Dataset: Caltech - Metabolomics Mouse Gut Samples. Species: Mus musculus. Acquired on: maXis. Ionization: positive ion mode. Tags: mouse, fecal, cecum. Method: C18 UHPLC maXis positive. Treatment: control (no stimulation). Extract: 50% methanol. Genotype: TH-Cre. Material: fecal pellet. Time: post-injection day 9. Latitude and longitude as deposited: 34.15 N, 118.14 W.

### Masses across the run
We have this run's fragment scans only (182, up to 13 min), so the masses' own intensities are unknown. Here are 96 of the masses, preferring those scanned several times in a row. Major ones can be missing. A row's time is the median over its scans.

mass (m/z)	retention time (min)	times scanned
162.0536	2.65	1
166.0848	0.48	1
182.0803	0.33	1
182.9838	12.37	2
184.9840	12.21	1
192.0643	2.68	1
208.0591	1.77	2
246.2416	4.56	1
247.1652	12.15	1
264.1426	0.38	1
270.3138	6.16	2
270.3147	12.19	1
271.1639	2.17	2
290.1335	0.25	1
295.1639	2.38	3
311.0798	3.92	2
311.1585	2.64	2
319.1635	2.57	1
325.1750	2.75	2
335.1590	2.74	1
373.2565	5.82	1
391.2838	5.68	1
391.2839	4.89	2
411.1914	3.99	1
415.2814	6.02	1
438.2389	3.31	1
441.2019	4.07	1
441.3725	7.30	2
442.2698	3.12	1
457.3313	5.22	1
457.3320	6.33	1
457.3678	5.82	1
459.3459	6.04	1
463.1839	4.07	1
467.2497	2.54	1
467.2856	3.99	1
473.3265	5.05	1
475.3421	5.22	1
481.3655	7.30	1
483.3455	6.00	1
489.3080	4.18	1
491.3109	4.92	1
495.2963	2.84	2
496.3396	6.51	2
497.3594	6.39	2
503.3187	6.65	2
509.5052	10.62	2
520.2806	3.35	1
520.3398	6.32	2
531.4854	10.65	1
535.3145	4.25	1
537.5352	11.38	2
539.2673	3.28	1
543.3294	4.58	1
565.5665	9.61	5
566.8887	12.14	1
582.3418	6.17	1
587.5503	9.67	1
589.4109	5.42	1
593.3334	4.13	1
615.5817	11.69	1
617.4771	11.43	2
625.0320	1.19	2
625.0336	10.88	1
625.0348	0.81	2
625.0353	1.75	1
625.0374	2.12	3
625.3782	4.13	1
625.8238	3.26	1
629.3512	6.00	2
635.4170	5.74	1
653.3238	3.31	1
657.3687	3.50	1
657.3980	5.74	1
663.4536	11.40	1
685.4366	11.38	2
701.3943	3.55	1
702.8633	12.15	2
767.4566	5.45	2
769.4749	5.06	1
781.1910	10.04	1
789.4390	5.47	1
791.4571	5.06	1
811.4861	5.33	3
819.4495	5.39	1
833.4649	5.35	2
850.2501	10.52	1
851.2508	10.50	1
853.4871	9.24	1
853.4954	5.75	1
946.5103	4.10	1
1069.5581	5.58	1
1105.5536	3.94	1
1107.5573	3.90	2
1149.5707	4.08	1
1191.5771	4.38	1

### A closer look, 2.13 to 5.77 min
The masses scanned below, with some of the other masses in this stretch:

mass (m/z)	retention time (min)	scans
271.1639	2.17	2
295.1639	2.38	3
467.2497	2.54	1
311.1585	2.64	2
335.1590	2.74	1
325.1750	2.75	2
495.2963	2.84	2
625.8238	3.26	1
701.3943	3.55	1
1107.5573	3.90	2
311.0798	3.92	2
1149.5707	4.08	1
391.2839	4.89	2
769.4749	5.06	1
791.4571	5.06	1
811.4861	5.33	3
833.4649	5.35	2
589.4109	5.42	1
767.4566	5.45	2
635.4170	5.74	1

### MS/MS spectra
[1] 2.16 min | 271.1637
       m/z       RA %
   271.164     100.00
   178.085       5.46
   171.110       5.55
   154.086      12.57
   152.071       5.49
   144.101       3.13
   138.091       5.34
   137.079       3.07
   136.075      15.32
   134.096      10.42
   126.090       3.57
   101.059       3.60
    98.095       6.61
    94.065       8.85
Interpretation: Likely formula C13H22N2O4 ([M+H]+, ion C13H23N2O4+). A better scan would help confirm this.
Peak formulas, by exact mass: 271.164: precursor | 178.085: C10H12NO2+ | 154.086: C8H12NO2+ (loss of C5H11NO2) | 144.101: C7H14NO2+ (loss of C6H9NO2) | 138.091: C8H12NO+ (loss of C5H11NO3) | 136.075: C8H10NO+ (loss of C5H13NO3) | 134.096: C9H12N+ (loss of C4H11NO4) | 126.090: C7H12NO+ (loss of C6H11NO3) | 101.059: C5H9O2+ (loss of C8H14N2O2) | 98.095: C6H12N+ (loss of C7H11NO4) | 94.065: C6H8N+ (loss of C7H15NO4)

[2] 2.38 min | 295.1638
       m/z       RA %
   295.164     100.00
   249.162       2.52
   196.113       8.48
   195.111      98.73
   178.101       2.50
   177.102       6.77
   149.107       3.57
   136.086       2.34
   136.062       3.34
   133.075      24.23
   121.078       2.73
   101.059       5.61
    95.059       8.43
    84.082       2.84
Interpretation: Tentative composition C15H23N2O4+.
Peak formulas, by exact mass: 295.164: precursor | 195.111: C10H15N2O2+ (loss of C5H8O2) | 177.102: C10H13N2O+ (loss of C5H10O3) | 133.075: C8H9N2+ (loss of C7H14O4) | 101.059: C5H9O2+ (loss of C10H14N2O2) | 95.059: C5H7N2+

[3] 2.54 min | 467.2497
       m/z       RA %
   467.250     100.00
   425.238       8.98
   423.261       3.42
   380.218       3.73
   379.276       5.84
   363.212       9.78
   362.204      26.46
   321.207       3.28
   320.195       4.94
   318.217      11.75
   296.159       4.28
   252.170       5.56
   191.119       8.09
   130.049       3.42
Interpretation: Likely formula C22H34N4O7 ([M+H]+, ion C22H35N4O7+). A better scan would help confirm this.
Candidates for C22H34N4O7 [M+H]+, with the chance of each: CC(=O)NC(CCCCN=c1ccn(CCCCC(NC(C)=O)C(=O)O)c(C)c1O)C(=O)O 11% | none of these 89%
Peak formulas, by exact mass: 467.250: precursor | 425.238: C20H33N4O6+ (loss of C2H2O) | 363.212: C16H31N2O7+ (loss of C6H4N2) | 362.204: C19H28N3O4+ (loss of C3H7NO3) | 321.207: C20H25N4+ | 320.195: C17H26N3O3+ (loss of C5H9NO4) | 296.159: C14H22N3O4+ (loss of C8H13NO3) | 130.049: C5H8NO3+

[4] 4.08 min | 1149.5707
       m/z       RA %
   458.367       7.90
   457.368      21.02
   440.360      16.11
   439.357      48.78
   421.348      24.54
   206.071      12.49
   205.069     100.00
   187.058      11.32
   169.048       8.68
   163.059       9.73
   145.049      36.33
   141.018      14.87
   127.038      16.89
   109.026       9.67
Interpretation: [M+H]+ of C55H88O25; a weak lead is CC(=O)OC1C(OC2OC(C)C(O)C(O)C2O)C(C)(C)CC2C3=CCC4C5(C)CCC(OC6OC(C(=O)O)C(O)C(OC7OC(CO)C(O)C7O)C6OC6OC(CO)C(O)C(O)C6O)C(C)(C)C5CCC4(C)C3(C)CC(O)C21CO or something close to it.
Peak formulas, by exact mass: 439.357: C30H47O2+ | 421.348: C23H49O6+ | 205.069: C8H13O6+ | 187.058: C8H11O5+ | 169.048: C8H9O4+ | 163.059: C6H11O5+ | 145.049: C6H9O4+ | 141.018: C6H5O4+ | 127.038: C6H7O3+

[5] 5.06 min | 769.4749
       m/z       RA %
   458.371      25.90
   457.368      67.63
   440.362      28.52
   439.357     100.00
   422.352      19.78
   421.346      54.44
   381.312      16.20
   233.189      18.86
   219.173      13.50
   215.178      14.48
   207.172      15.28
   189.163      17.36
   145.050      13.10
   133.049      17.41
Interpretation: Likely formula C41H68O13 ([M+H]+, ion C41H69O13+).
Peak formulas, by exact mass: 421.346: C30H45O+ | 381.312: C27H41O+ | 233.189: C16H25O+ | 219.173: C15H23O+ | 215.178: C16H23+ | 207.172: C14H23O+ | 189.163: C14H21+ | 145.050: C6H9O4+ | 133.049: C5H9O4+

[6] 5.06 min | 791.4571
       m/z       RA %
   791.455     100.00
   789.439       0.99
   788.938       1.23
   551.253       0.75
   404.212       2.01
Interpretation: Comes out with scan 5, and the two masses fit one molecule, C41H68O13, as [M+H]+ there and [M+Na]+ here. The ion is then C41H68NaO13+.

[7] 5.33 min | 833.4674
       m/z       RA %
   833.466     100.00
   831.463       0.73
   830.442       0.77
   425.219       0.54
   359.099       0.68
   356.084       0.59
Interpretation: The ion is C43H70NaO14+. Another ion of the same compound would help confirm this.

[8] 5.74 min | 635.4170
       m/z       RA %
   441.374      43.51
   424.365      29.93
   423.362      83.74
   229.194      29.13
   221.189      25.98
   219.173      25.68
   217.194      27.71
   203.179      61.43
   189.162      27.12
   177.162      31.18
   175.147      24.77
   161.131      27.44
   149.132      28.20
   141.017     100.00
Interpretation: Likely formula C36H58O9 ([M+H]+, ion C36H59O9+).
Candidates for C36H58O9 [M+H]+, with the chance of each: soyasapogenol B 3-O-beta-glucuronide, CC1(C)CC(O)C2(C)CCC3(C)C(=CCC4C5(C)CCC(OC6OC(C(=O)O)C(O)C(O)C6O)C(C)(CO)C5CCC43C)C2C1 17% | none of these 83%
Peak formulas, by exact mass: 423.362: C30H47O+ | 229.194: C17H25+ | 221.189: C15H25O+ | 219.173: C15H23O+ | 217.194: C16H25+ | 203.179: C15H23+ | 189.162: C14H21+ | 177.162: C13H21+ | 175.147: C13H19+ | 161.131: C12H17+ | 149.132: C11H17+ | 141.017: C6H5O4+

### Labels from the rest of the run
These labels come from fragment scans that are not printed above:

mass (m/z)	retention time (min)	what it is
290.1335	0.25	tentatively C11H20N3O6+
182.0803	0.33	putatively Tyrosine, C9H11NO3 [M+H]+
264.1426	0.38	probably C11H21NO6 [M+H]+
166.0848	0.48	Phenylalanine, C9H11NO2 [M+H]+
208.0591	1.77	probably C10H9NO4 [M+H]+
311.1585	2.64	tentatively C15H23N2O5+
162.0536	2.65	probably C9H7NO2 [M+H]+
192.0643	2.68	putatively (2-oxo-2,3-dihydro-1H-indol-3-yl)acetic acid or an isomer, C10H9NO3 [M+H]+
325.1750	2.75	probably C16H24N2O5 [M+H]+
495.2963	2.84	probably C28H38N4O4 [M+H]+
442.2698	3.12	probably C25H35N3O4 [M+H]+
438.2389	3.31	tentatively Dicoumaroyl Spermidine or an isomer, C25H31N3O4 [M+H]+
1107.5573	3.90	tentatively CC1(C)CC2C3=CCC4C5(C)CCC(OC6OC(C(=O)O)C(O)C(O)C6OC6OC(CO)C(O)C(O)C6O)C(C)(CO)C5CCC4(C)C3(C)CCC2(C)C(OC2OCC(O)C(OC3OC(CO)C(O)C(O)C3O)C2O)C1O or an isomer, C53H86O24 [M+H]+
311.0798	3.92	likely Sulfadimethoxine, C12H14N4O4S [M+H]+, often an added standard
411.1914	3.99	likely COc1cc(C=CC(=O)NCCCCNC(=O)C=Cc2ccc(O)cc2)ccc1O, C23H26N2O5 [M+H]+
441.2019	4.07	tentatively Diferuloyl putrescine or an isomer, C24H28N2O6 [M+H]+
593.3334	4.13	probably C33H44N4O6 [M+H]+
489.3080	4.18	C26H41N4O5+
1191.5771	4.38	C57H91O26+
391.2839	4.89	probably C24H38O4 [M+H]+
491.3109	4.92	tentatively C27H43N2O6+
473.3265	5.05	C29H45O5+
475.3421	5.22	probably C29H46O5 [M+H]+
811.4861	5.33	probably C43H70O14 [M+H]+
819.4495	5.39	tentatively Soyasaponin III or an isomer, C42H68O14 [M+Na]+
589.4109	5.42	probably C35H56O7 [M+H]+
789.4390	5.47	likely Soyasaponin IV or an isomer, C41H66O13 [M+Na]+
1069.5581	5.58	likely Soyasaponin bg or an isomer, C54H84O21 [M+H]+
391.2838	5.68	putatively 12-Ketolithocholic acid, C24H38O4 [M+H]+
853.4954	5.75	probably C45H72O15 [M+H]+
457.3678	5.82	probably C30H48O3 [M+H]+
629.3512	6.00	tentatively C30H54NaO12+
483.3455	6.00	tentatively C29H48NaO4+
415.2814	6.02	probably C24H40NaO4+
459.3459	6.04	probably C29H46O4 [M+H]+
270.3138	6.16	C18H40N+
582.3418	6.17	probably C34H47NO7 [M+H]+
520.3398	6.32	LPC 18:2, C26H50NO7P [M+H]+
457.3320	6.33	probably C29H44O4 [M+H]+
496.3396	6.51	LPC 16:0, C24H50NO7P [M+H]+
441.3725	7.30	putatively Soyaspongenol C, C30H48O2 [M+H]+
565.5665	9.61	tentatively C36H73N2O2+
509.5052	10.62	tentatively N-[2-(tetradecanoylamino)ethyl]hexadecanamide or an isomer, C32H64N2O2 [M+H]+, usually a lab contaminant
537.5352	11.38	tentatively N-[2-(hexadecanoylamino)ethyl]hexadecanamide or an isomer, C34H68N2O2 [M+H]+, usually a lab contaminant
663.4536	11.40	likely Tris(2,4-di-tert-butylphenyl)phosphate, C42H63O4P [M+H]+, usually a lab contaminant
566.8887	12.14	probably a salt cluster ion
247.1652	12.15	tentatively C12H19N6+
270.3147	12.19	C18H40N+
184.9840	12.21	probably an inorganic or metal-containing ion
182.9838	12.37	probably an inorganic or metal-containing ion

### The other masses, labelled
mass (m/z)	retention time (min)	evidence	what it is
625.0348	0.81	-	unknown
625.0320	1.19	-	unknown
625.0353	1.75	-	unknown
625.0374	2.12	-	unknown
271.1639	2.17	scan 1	probably C13H22N2O4 [M+H]+
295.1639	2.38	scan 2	tentatively C15H23N2O4+
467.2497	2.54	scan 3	probably C22H34N4O7 [M+H]+
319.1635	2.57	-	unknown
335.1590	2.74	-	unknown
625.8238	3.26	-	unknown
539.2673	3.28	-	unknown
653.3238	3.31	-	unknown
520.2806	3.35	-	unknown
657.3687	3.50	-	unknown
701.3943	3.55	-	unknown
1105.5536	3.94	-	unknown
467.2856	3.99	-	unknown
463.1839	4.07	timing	probably [M+Na]+ of the molecule that gives 441.2019 (tentatively Diferuloyl putrescine or an isomer)
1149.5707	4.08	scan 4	tentatively CC(=O)OC1C(OC2OC(C)C(O)C(O)C2O)C(C)(C)CC2C3=CCC4C5(C)CCC(OC6OC(C(=O)O)C(O)C(OC7OC(CO)C(O)C7O)C6OC6OC(CO)C(O)C(O)C6O)C(C)(C)C5CCC4(C)C3(C)CC(O)C21CO or an isomer, C55H88O25 [M+H]+
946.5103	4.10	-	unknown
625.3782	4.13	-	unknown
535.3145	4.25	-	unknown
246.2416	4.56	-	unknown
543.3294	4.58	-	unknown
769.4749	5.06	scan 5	probably C41H68O13 [M+H]+
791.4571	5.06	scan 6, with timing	probably [M+Na]+ of the molecule that gives 769.4749 (C41H68O13)
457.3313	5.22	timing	probably [M+H-H2O]+ of the molecule that gives 475.3421 (C29H46O5)
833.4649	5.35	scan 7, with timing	probably [M+Na]+ of the molecule that gives 811.4861 (C43H70O14)
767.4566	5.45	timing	probably [M+H]+ of the molecule that gives 789.4390 (likely Soyasaponin IV or an isomer)
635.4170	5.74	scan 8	probably C36H58O9 [M+H]+
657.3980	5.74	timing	probably [M+Na]+ of the molecule that gives 635.4170 (C36H58O9)
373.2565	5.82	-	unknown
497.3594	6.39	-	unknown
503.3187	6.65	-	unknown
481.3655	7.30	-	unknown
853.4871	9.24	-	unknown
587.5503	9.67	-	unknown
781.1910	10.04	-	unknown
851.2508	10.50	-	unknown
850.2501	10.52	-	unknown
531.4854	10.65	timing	probably [M+Na]+ of the molecule that gives 509.5052 (C32H64N2O2), usually a lab contaminant
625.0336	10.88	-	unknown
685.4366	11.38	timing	probably [M+Na]+ of the molecule that gives 663.4536 (likely Tris(2,4-di-tert-butylphenyl)phosphate), usually a lab contaminant
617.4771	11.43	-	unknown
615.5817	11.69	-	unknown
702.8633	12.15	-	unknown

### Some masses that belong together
- At 4.07 min, 2 masses probably come from one molecule, tentatively Diferuloyl putrescine or an isomer (C24H28N2O6): 441.2019 [M+H]+ and 463.1839 [M+Na]+.
- At 5.06 min, 2 masses probably come from one molecule, C41H68O13: 769.4749 [M+H]+ and 791.4571 [M+Na]+.
- At 5.22 min, 2 masses probably come from one molecule, C29H46O5: 475.3421 [M+H]+ and 457.3313 [M+H-H2O]+.
- At 5.33 min, 2 masses probably come from one molecule, C43H70O14: 811.4861 [M+H]+ and 833.4649 [M+Na]+.
- At 5.47 min, 2 masses probably come from one molecule, likely Soyasaponin IV or an isomer (C41H66O13): 789.4390 [M+Na]+ and 767.4566 [M+H]+.
- At 5.74 min, 2 masses probably come from one molecule, C36H58O9: 635.4170 [M+H]+ and 657.3980 [M+Na]+.
- At 10.62 min, 2 masses probably come from one molecule, tentatively N-[2-(tetradecanoylamino)ethyl]hexadecanamide or an isomer (C32H64N2O2), usually a lab contaminant: 509.5052 [M+H]+ and 531.4854 [M+Na]+.
- At 11.40 min, 2 masses probably come from one molecule, likely Tris(2,4-di-tert-butylphenyl)phosphate (C42H63O4P), usually a lab contaminant: 663.4536 [M+H]+ and 685.4366 [M+Na]+.